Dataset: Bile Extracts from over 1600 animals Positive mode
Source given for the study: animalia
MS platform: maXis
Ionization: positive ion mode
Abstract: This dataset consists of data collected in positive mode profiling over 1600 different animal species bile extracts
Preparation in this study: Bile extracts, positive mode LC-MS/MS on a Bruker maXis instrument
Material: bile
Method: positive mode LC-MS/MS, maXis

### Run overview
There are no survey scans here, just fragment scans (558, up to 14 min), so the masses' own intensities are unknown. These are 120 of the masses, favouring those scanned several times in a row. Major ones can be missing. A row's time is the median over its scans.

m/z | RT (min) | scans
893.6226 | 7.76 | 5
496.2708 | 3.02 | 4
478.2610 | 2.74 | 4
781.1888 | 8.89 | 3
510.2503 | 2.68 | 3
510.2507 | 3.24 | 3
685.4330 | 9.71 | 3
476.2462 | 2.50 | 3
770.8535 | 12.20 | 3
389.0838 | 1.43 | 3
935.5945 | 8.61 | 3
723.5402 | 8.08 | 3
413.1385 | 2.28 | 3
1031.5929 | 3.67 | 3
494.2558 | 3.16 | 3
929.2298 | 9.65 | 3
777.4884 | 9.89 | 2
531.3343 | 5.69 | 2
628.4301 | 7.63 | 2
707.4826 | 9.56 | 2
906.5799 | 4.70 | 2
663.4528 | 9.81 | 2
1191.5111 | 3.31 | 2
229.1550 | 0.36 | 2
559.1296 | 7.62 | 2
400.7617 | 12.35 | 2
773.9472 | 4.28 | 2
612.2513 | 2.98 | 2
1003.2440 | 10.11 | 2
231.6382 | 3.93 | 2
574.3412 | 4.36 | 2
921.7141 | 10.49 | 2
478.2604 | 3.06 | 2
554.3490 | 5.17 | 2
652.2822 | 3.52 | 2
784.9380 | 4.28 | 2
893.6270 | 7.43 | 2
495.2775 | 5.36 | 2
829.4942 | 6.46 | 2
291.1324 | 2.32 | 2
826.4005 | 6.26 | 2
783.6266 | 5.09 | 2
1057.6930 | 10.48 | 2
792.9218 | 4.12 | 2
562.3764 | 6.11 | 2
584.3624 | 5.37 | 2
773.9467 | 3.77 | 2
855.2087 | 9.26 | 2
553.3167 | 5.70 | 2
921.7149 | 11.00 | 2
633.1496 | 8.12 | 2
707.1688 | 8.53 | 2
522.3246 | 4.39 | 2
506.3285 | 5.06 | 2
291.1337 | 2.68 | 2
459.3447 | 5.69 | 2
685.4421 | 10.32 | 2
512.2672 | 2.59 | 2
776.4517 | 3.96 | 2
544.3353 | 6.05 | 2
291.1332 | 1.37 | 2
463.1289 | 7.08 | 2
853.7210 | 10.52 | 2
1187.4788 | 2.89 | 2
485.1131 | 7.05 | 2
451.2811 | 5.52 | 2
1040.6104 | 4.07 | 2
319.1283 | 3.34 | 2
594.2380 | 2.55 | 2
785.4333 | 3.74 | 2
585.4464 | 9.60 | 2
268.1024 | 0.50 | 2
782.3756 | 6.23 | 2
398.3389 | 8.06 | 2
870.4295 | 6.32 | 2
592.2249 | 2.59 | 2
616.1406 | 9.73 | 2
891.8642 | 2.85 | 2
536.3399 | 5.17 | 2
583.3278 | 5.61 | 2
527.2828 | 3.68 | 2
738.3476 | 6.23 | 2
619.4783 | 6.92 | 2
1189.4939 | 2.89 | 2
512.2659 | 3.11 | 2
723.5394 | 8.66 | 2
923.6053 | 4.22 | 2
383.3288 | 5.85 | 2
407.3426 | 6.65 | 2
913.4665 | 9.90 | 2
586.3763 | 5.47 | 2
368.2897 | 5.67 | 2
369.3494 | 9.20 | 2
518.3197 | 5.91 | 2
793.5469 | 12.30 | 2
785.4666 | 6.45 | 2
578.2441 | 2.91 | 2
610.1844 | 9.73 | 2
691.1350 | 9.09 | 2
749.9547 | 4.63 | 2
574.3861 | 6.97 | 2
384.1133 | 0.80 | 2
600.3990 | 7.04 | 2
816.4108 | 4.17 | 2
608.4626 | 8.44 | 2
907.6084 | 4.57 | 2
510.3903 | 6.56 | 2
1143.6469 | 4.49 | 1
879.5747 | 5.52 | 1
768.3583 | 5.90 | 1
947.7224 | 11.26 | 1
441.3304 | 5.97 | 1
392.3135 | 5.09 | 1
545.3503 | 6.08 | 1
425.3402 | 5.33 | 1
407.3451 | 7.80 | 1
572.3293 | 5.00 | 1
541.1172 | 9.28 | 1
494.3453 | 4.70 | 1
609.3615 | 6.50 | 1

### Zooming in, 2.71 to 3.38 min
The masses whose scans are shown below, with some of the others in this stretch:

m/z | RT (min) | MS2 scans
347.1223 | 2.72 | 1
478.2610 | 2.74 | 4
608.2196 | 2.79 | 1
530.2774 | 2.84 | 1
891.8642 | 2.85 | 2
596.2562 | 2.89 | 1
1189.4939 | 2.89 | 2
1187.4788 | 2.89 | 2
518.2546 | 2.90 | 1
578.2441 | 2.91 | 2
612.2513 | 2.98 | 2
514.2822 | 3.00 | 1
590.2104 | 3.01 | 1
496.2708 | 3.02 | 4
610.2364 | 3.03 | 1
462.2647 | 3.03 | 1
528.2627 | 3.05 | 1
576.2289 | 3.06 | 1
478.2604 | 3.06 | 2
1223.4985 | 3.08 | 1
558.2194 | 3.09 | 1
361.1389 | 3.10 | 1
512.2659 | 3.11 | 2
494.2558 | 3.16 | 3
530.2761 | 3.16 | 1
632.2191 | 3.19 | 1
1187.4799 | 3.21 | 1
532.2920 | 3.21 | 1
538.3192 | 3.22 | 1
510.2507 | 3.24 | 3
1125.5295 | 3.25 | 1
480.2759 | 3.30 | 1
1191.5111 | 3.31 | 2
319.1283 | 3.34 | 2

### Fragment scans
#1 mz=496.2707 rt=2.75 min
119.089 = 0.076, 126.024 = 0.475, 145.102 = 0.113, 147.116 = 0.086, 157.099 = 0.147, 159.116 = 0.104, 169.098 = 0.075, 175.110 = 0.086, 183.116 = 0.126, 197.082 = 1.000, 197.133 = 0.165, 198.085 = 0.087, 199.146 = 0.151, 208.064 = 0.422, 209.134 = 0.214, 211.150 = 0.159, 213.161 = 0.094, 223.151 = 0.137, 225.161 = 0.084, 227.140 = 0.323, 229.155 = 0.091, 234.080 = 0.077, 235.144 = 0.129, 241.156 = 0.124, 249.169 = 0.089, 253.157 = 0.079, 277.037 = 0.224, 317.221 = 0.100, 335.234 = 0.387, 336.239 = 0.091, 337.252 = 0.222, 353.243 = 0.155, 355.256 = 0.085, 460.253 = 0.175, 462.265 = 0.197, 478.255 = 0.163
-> Ion formula C26H42NO6S+; adduct and structure open. Estimated probability 0.95. Likely class: Steroids and steroid derivatives.
Fragment ions:
119.089: C6H15S+
126.024: C2H8NO3S+
145.102: C11H13+
147.116: C11H15+
159.116: C12H15+
183.116: C14H15+
197.082: C10H13O4+
197.133: C15H17+
208.064: C7H14NO4S+
209.134: C16H17+
234.080: C9H16NO4S+
253.157: C18H21O+
335.234: C24H31O+
337.252: C24H33O+
460.253: C26H38NO4S+ (loss of 2 H2O)

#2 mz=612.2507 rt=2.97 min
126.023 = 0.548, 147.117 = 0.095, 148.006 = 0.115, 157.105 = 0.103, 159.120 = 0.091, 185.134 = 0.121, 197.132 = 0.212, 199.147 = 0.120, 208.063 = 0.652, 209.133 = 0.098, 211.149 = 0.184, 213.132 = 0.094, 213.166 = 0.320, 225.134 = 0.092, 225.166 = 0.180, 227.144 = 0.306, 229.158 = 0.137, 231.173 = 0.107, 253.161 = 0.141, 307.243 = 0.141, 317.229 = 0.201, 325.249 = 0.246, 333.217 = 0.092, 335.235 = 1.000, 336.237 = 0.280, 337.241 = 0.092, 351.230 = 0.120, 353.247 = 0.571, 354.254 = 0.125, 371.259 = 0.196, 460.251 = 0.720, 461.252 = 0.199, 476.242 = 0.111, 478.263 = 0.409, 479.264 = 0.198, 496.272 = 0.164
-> Ion formula probably C26H46NO11S2+. This ion alone may not settle the call. Estimated probability 0.71.
Fragment ions:
126.023: C2H8NO3S+
147.117: C11H15+
148.006: C4H6NO3S+
157.105: C9H17S+
159.120: C9H19S+
185.134: C14H17+
197.132: C15H17+
199.147: C15H19+
208.063: C7H14NO4S+
209.133: C16H17+
211.149: C16H19+
213.132: C12H21OS+
225.134: C9H21O6+
227.144: C16H19O+
229.158: C16H21O+
231.173: C16H23O+
307.243: C23H31+
335.235: C24H31O+
351.230: C24H31O2+
353.247: C24H33O2+

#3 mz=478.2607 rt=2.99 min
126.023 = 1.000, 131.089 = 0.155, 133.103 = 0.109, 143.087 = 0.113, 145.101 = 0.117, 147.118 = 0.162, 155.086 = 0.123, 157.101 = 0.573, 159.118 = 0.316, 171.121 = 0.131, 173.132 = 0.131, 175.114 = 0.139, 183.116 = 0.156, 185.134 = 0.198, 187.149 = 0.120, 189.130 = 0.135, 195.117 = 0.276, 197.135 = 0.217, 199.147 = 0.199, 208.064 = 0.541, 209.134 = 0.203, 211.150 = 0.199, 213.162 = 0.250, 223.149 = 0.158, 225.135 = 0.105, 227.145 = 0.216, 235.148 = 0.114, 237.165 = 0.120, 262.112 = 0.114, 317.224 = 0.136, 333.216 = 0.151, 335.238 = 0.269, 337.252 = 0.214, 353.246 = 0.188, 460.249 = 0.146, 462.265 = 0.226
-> Ion formula C26H40NO5S+; adduct and structure open. Estimated probability 0.99. Likely class: Steroids and steroid derivatives.
Fragment ions:
126.023: C2H8NO3S+
131.089: C7H15S+
133.103: C10H13+
143.087: C11H11+
145.101: C11H13+
147.118: C11H15+
155.086: C12H11+
157.101: C12H13+
159.118: C12H15+
171.121: C10H19S+
173.132: C13H17+
175.114: C9H19OS+
183.116: C14H15+
185.134: C14H17+
187.149: C14H19+
195.117: C15H15+
197.135: C12H21S+
199.147: C15H19+
208.064: C7H14NO4S+
211.150: C16H19+
223.149: C17H19+
235.148: C18H19+
262.112: C11H20NO4S+
337.252: C24H33O+
353.246: C24H33O2+
460.249: C26H38NO4S+ (loss of H2O)

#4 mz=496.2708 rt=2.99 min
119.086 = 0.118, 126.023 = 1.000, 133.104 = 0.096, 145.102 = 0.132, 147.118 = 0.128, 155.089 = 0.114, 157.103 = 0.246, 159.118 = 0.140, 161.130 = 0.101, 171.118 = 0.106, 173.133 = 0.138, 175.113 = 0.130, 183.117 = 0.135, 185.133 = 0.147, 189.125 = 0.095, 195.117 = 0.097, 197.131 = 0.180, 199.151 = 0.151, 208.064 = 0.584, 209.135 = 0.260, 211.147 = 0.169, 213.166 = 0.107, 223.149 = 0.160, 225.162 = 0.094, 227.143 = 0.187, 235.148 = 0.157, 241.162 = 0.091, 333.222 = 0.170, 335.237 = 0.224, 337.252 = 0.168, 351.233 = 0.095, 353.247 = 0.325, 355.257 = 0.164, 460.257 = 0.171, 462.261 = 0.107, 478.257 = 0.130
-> Ion formula C26H42NO6S+; adduct and structure open. Estimated probability 1.00. Likely class: Steroids and steroid derivatives.
Fragment ions:
119.086: C9H11+
126.023: C2H8NO3S+
133.104: C7H17S+
145.102: C11H13+
147.118: C11H15+
155.089: C9H15S+
157.103: C12H13+
159.118: C12H15+
171.118: C13H15+
173.133: C13H17+
175.113: C12H15O+
183.117: C14H15+
185.133: C14H17+
195.117: C15H15+
199.151: C12H23S+
208.064: C7H14NO4S+
211.147: C16H19+
223.149: C17H19+
227.143: C16H19O+
235.148: C18H19+
241.162: C14H25OS+
335.237: C24H31O+
337.252: C24H33O+
353.247: C24H33O2+
460.257: C26H38NO4S+ (loss of 2 H2O)

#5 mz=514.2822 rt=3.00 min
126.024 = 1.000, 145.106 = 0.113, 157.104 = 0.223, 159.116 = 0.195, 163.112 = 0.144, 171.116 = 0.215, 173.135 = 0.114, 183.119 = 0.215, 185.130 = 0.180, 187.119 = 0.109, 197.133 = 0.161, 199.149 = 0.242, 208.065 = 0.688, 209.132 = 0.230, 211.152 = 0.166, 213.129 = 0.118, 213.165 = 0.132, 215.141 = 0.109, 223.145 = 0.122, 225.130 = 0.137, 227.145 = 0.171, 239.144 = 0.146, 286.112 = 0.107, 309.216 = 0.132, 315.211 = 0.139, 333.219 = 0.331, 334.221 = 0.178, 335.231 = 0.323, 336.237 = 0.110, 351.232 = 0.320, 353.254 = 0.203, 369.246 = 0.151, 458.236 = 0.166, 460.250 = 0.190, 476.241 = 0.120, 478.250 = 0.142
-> Tentatively CC(CCC(=O)NCCS(=O)(=O)O)C1CCC2C3C(O)CC4CC(O)CCC4(C)C3CC(=O)C12C or a related isomer (C26H43NO7S, [M+H]+). Estimated probability 0.60. Likely class: Steroids and steroid derivatives.
Fragment ions:
126.024: C2H8NO3S+
145.106: C8H17S+
157.104: C9H17S+
159.116: C12H15+
163.112: C11H15O+
171.116: C13H15+
183.119: C11H19S+
197.133: C15H17+
199.149: C15H19+
208.065: C7H14NO4S+
209.132: C16H17+
211.152: C13H23S+
213.165: C16H21+
239.144: C17H19O+
286.112: C13H20NO4S+
315.211: C24H27+
333.219: C24H29O+
334.221: C20H32NOS+
351.232: C24H31O2+
460.250: C26H38NO4S+ (loss of 3 H2O)

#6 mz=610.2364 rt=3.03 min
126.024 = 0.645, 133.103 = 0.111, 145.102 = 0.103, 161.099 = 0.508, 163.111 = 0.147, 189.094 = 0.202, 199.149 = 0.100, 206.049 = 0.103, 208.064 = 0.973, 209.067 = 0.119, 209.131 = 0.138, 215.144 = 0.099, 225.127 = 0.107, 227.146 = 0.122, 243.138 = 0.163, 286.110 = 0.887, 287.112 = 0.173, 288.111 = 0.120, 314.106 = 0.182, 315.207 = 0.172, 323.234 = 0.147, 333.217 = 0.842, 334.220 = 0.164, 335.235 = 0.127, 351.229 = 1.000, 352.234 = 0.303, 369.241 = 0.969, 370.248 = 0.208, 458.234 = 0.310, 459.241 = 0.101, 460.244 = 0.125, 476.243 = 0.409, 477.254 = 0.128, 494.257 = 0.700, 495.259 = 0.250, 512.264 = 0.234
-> Ion formula C26H44NO11S2+; adduct and structure open. Estimated probability 0.90. Likely class: Steroids and steroid derivatives.
Fragment ions:
133.103: C7H17S+
145.102: C11H13+
161.099: C8H17OS+
163.111: C11H15O+
189.094: C9H17O2S+
199.149: C15H19+
206.049: C7H12NO4S+
208.064: C7H14NO4S+
209.131: C16H17+
215.144: C15H19O+
225.127: C16H17O+
227.146: C13H23OS+
243.138: C16H19O2+
335.235: C24H31O+
351.229: C24H31O2+
369.241: C24H33O3+
477.254: C23H41O8S+

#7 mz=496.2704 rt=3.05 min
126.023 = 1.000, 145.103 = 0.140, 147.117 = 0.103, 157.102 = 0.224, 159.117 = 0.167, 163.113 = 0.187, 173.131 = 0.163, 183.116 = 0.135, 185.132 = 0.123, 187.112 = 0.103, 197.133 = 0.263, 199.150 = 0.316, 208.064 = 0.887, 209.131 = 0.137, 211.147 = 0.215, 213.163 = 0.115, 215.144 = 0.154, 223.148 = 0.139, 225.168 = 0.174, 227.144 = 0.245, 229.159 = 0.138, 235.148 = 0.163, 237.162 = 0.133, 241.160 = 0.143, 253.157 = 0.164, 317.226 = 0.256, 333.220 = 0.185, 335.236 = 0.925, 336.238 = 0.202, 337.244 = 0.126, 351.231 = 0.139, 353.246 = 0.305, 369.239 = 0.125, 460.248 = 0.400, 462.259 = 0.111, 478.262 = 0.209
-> Appears at about the same time as scan 5, and the two masses fit one molecule, C26H43NO7S, as [M+H]+ there and [M+H-H2O]+ here. So this ion is probably C26H42NO6S+.
Fragment ions:
126.023: C2H8NO3S+
145.103: C8H17S+
147.117: C11H15+
157.102: C12H13+
159.117: C12H15+
163.113: C11H15O+
173.131: C13H17+
183.116: C14H15+
185.132: C14H17+
187.112: C13H15O+
197.133: C15H17+
208.064: C7H14NO4S+
211.147: C16H19+
213.163: C16H21+
215.144: C15H19O+
223.148: C17H19+
225.168: C14H25S+
227.144: C16H19O+
229.159: C16H21O+
235.148: C18H19+
237.162: C18H21+
317.226: C24H29+
333.220: C24H29O+
335.236: C24H31O+
351.231: C24H31O2+
353.246: C24H33O2+
460.248: C26H38NO4S+ (loss of 2 H2O)
478.262: C26H40NO5S+ (loss of H2O)

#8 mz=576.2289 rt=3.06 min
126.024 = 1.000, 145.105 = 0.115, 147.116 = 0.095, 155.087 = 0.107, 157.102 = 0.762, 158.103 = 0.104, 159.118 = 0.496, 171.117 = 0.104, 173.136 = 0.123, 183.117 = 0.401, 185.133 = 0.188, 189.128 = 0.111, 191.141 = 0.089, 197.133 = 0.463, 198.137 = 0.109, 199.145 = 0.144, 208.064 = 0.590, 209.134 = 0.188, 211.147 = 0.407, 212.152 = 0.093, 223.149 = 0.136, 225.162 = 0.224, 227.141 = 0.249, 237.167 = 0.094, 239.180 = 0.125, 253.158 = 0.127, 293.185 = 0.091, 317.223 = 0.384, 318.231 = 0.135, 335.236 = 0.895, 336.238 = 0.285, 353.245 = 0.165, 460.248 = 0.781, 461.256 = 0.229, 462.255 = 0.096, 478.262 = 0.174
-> Ion formula probably C26H42NO9S2+. Estimated probability 0.65. Likely class: Steroids and steroid derivatives.
Fragment ions:
126.024: C2H8NO3S+
145.105: C8H17S+
147.116: C11H15+
155.087: C12H11+
157.102: C12H13+
159.118: C12H15+
171.117: C13H15+
173.136: C10H21S+
183.117: C14H15+
185.133: C14H17+
189.128: C13H17O+
197.133: C15H17+
208.064: C7H14NO4S+
211.147: C16H19+
223.149: C17H19+
225.162: C17H21+
227.141: C16H19O+
237.167: C15H25S+
239.180: C18H23+
253.158: C18H21O+
335.236: C24H31O+
478.262: C26H40NO5S+ (loss of H2O4S)
Possible structures for C26H43NO10S2 [M+H-H2O]+ (probability):
CC(CCC(=O)NCCS(=O)(=O)O)C1C=CC2C3C(O)CC4CC(OS(=O)(=O)O)CCC4(C)C3CC(O)C12C (in silico), p=0.17
other, p=0.83

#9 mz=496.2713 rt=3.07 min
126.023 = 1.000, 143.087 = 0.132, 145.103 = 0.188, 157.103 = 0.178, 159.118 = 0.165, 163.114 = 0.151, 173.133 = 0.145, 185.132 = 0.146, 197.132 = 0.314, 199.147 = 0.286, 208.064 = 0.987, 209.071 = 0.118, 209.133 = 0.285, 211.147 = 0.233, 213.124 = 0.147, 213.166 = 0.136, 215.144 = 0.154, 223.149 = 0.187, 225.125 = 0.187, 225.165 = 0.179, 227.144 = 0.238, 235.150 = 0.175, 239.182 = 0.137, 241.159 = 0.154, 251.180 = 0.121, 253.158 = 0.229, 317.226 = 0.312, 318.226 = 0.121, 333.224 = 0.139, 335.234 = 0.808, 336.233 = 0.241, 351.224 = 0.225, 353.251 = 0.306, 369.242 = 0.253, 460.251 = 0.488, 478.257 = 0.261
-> Elutes with scan 5, and the two masses fit one molecule, C26H43NO7S, as [M+H]+ there and [M+H-H2O]+ here. The ion is then C26H42NO6S+.
Fragment ions:
126.023: C2H8NO3S+
143.087: C11H11+
145.103: C11H13+
157.103: C9H17S+
159.118: C12H15+
163.114: C11H15O+
173.133: C13H17+
185.132: C14H17+
197.132: C15H17+
199.147: C15H19+
208.064: C7H14NO4S+
209.133: C16H17+
211.147: C16H19+
215.144: C15H19O+
223.149: C17H19+
225.165: C17H21+
227.144: C16H19O+
241.159: C17H21O+
251.180: C19H23+
253.158: C18H21O+
317.226: C24H29+
369.242: C24H33O3+
460.251: C26H38NO4S+ (loss of 2 H2O)

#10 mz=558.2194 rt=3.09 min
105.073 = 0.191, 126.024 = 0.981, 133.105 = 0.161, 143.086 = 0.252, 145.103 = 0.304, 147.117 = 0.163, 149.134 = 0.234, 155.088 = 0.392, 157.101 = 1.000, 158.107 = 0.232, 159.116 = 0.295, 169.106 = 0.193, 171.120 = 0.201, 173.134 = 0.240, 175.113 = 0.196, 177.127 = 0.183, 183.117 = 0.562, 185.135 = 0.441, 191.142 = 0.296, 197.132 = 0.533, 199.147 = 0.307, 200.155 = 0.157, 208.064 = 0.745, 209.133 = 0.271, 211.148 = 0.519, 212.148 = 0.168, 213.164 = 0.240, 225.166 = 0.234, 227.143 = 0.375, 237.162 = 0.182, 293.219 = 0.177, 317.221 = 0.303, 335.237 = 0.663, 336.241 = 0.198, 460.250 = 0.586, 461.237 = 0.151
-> Ion formula probably C26H40NO8S2+. Estimated probability 0.77.
Fragment ions:
105.073: C5H13S+
126.024: C2H8NO3S+
133.105: C7H17S+
143.086: C11H11+
145.103: C8H17S+
147.117: C11H15+
149.134: C11H17+
155.088: C9H15S+
157.101: C12H13+
159.116: C12H15+
169.106: C10H17S+
171.120: C10H19S+
173.134: C13H17+
175.113: C12H15O+
177.127: C12H17O+
183.117: C14H15+
185.135: C11H21S+
191.142: C13H19O+
197.132: C15H17+
199.147: C15H19+
208.064: C7H14NO4S+
209.133: C16H17+
211.148: C16H19+
212.148: C12H22NS+
213.164: C16H21+
227.143: C16H19O+
335.237: C24H31O+
461.237: C26H37O5S+ (loss of H3NO3S)

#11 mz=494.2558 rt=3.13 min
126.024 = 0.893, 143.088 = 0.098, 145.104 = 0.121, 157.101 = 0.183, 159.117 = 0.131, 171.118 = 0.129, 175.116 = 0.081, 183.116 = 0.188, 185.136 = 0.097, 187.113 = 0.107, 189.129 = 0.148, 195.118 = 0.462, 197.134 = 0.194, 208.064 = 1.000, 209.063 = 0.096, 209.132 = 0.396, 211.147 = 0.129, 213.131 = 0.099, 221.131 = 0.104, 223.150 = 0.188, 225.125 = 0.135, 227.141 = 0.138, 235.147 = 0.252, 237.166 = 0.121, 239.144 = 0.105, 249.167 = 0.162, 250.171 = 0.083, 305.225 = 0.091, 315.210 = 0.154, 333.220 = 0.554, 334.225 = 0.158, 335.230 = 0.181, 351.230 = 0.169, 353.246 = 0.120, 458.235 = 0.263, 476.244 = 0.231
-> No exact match. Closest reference: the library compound, CC(CCC(=O)NCCS(=O)(=O)O)C1C(O)CC2C3C(O)CC4CC(O)CCC4(C)C3CCC21C ([M+H-H2O]+ 498.2884), shifted by -4.0313 (-H4). 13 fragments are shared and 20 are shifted. Ion formula C26H40NO6S+. Treat the relationship as a lead only.
Fragment ions:
126.024: C2H8NO3S+
145.104: C8H17S+
157.101: C12H13+
159.117: C12H15+
171.118: C13H15+
183.116: C14H15+
185.136: C11H21S+
195.118: C15H15+
197.134: C15H17+
208.064: C7H14NO4S+
209.063: C11H13O2S+
209.132: C16H17+
211.147: C16H19+
221.131: C17H17+
227.141: C16H19O+
235.147: C18H19+
239.144: C17H19O+
315.210: C24H27+
333.220: C24H29O+
458.235: C26H36NO4S+ (loss of 2 H2O)

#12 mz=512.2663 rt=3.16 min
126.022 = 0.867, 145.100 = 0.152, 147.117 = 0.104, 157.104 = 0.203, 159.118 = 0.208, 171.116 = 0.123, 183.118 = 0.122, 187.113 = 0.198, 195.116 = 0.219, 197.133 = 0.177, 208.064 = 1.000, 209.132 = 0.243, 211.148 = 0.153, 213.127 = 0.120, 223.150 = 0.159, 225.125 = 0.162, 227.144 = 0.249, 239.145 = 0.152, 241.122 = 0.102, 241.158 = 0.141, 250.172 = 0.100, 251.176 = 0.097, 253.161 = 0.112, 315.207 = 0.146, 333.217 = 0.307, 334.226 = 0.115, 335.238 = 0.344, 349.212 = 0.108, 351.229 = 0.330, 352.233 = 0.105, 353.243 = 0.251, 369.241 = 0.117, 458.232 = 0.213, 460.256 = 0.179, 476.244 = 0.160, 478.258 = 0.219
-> Ion formula C26H42NO7S+; adduct and structure open. Estimated probability 0.96. Likely class: Steroids and steroid derivatives.
Fragment ions:
126.022: C2H8NO3S+
145.100: C11H13+
147.117: C11H15+
157.104: C9H17S+
159.118: C12H15+
171.116: C13H15+
183.118: C14H15+
187.113: C13H15O+
195.116: C15H15+
197.133: C15H17+
208.064: C7H14NO4S+
209.132: C16H17+
211.148: C16H19+
213.127: C15H17O+
223.150: C17H19+
227.144: C16H19O+
241.122: C16H17O2+
241.158: C17H21O+
334.226: C16H32NO6+
335.238: C24H31O+
351.229: C24H31O2+
369.241: C24H33O3+
476.244: C26H38NO5S+ (loss of 2 H2O)

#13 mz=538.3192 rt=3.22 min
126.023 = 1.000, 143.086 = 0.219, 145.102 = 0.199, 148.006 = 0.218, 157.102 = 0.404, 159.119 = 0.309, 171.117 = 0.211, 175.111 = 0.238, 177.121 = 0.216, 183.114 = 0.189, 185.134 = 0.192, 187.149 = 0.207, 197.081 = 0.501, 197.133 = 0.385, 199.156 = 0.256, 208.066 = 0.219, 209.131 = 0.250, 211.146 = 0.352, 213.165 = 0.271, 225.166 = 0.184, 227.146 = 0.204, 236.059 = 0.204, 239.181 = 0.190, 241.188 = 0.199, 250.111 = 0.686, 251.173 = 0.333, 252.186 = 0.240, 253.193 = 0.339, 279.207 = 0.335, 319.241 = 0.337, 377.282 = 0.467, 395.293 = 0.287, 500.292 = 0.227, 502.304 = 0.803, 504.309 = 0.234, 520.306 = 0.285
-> Ion formula probably C29H48NO6S+. Estimated probability 0.87. Likely class: Steroids and steroid derivatives.
Fragment ions:
126.023: C2H8NO3S+
143.086: C11H11+
145.102: C11H13+
148.006: C4H6NO3S+
157.102: C12H13+
159.119: C9H19S+
171.117: C13H15+
175.111: C12H15O+
185.134: C14H17+
187.149: C14H19+
197.081: C10H13O4+
197.133: C15H17+
208.066: C7H14NO4S+
213.165: C16H21+
236.059: C8H14NO5S+
239.181: C18H23+
250.111: C10H20NO4S+
377.282: C27H37O+
395.293: C27H39O2+
502.304: C29H44NO4S+ (loss of 2 H2O)
520.306: C29H46NO5S+ (loss of H2O)

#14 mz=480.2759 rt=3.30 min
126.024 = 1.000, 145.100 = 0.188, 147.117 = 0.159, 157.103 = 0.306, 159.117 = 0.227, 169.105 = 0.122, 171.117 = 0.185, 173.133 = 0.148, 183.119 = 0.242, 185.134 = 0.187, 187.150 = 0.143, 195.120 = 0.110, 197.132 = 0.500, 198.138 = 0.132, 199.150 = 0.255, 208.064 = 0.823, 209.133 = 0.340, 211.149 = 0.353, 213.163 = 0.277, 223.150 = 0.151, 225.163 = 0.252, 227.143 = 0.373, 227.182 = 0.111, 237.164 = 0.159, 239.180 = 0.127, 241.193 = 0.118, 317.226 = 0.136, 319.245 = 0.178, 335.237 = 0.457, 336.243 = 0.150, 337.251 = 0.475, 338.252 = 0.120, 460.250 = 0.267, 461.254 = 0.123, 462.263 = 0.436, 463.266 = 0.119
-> Ion formula probably C26H42NO5S+. Estimated probability 0.84. Likely class: Steroids and steroid derivatives.
Fragment ions:
126.024: C2H8NO3S+
145.100: C11H13+
147.117: C11H15+
157.103: C12H13+
159.117: C12H15+
169.105: C10H17S+
171.117: C13H15+
173.133: C13H17+
185.134: C14H17+
195.120: C12H19S+
197.132: C15H17+
199.150: C15H19+
208.064: C7H14NO4S+
209.133: C16H17+
211.149: C16H19+
213.163: C16H21+
223.150: C17H19+
225.163: C17H21+
227.143: C16H19O+
237.164: C18H21+
239.180: C18H23+
241.193: C18H25+
317.226: C24H29+
335.237: C24H31O+
337.251: C24H33O+

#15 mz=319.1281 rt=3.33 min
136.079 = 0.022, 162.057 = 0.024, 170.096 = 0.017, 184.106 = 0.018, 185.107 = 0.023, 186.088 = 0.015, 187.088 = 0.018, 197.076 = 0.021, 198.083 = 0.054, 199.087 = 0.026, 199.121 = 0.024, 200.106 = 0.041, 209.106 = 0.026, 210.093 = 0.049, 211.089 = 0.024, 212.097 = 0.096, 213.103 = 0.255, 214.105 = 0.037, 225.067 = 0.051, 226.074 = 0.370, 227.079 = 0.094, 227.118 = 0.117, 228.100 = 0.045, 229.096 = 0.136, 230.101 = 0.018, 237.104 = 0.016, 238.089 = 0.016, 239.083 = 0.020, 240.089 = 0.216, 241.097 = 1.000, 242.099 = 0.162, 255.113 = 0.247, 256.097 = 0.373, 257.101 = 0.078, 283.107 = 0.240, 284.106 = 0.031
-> Likely formula C16H18N2O5 ([M+H]+, ion C16H19N2O5+). Estimated probability 0.94.
Fragment ions:
200.106: C13H14NO+
210.093: C14H12NO+
213.103: C13H13N2O+
225.067: C13H9N2O2+
227.118: C14H15N2O+ (loss of C2H4O4)
229.096: C13H13N2O2+ (loss of C3H6O3)
240.089: C11H14NO5+ (loss of C5H5N)
241.097: C14H13N2O2+ (loss of C2H6O3)
255.113: C15H15N2O2+ (loss of CH2O2 + H2O)
256.097: C15H14NO3+ (loss of CH5NO2)
283.107: C16H15N2O3+ (loss of 2 H2O)
Possible structures for C16H18N2O5 [M+H]+ (probability):
C=CC1=C(C)C(O)(C=C2NC(=O)C(CCC(=O)O)=C2C)NC1=O, p=0.10
C=CC1=C(C)C(=O)NC1(O)C=C1NC(=O)C(CCC(=O)O)=C1C, p=0.08
C=CC1=C(C)C(=O)NC1=CC1(O)NC(=O)C(CCC(=O)O)=C1C, p=0.05
other, p=0.77

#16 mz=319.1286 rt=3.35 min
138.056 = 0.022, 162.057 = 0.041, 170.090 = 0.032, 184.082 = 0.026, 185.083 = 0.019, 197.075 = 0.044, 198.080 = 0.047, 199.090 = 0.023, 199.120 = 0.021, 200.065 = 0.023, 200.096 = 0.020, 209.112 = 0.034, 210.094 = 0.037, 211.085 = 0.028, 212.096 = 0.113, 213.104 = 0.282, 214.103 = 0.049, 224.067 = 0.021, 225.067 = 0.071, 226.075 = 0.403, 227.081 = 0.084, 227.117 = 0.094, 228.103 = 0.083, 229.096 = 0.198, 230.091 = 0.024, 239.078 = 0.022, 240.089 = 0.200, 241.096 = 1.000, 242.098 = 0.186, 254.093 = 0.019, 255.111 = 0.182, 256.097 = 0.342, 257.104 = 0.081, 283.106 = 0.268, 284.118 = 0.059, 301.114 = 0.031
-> Likely formula C16H18N2O5 ([M+H]+, ion C16H19N2O5+). Estimated probability 0.93.
Fragment ions:
213.104: C13H13N2O+
225.067: C13H9N2O2+
227.081: C13H11N2O2+ (loss of C3H8O3)
227.117: C14H15N2O+ (loss of C2H4O4)
228.103: C14H14NO2+ (loss of C2H5NO3)
229.096: C13H13N2O2+ (loss of C3H6O3)
241.096: C14H13N2O2+ (loss of C2H6O3)
256.097: C15H14NO3+ (loss of CH5NO2)
283.106: C16H15N2O3+ (loss of 2 H2O)
Possible structures for C16H18N2O5 [M+H]+ (probability):
C=CC1=C(C)C(O)(C=C2NC(=O)C(CCC(=O)O)=C2C)NC1=O, p=0.10
C=CC1=C(C)C(=O)NC1(O)C=C1NC(=O)C(CCC(=O)O)=C1C, p=0.08
C=CC1=C(C)C(=O)NC1=CC1(O)NC(=O)C(CCC(=O)O)=C1C, p=0.05
other, p=0.77

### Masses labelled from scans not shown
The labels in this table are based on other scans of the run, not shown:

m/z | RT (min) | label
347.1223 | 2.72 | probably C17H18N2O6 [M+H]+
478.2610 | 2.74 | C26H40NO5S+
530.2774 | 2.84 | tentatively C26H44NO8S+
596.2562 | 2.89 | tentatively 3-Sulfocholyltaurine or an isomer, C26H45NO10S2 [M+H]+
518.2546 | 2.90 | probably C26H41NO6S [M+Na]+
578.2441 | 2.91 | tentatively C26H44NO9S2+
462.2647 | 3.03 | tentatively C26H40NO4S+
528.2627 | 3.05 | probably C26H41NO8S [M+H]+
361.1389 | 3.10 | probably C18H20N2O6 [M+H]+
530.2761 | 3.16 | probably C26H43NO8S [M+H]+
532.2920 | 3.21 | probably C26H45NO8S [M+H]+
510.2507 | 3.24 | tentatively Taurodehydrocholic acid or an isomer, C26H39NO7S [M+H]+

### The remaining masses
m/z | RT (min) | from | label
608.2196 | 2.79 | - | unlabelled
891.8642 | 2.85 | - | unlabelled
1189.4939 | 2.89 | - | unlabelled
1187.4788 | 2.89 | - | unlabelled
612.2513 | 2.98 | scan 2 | tentatively C26H46NO11S2+
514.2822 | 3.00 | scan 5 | tentatively CC(CCC(=O)NCCS(=O)(=O)O)C1CCC2C3C(O)CC4CC(O)CCC4(C)C3CC(=O)C12C or an isomer, C26H43NO7S [M+H]+
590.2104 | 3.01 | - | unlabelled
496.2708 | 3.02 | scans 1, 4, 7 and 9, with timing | probably [M+H-H2O]+ of the molecule that gives 514.2822 (C26H43NO7S)
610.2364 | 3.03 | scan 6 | C26H44NO11S2+
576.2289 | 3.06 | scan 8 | tentatively C26H42NO9S2+
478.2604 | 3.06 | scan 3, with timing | probably [M+H-2H2O]+ of the molecule that gives 514.2822 (C26H43NO7S)
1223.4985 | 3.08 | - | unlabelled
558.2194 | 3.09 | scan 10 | tentatively C26H40NO8S2+
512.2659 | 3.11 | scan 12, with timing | probably [M+H-H2O]+ of the molecule that gives 530.2761 (C26H43NO8S)
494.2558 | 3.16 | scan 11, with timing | probably [M+H-2H2O]+ of the molecule that gives 530.2761 (C26H43NO8S)
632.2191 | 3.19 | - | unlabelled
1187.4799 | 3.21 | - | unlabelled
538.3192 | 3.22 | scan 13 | tentatively C29H48NO6S+
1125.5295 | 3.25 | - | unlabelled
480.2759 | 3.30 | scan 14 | tentatively C26H42NO5S+
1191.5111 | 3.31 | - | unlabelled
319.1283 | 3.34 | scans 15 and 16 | probably C16H18N2O5 [M+H]+

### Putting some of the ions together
- At 3.00 min, 3 masses probably come from one molecule, tentatively CC(CCC(=O)NCCS(=O)(=O)O)C1CCC2C3C(O)CC4CC(O)CCC4(C)C3CC(=O)C12C or an isomer (C26H43NO7S): 514.2822 [M+H]+, 496.2708 [M+H-H2O]+ and 478.2604 [M+H-2H2O]+.
- At 3.16 min, 3 masses probably come from one molecule, C26H43NO8S: 530.2761 [M+H]+, 512.2659 [M+H-H2O]+ and 494.2558 [M+H-2H2O]+.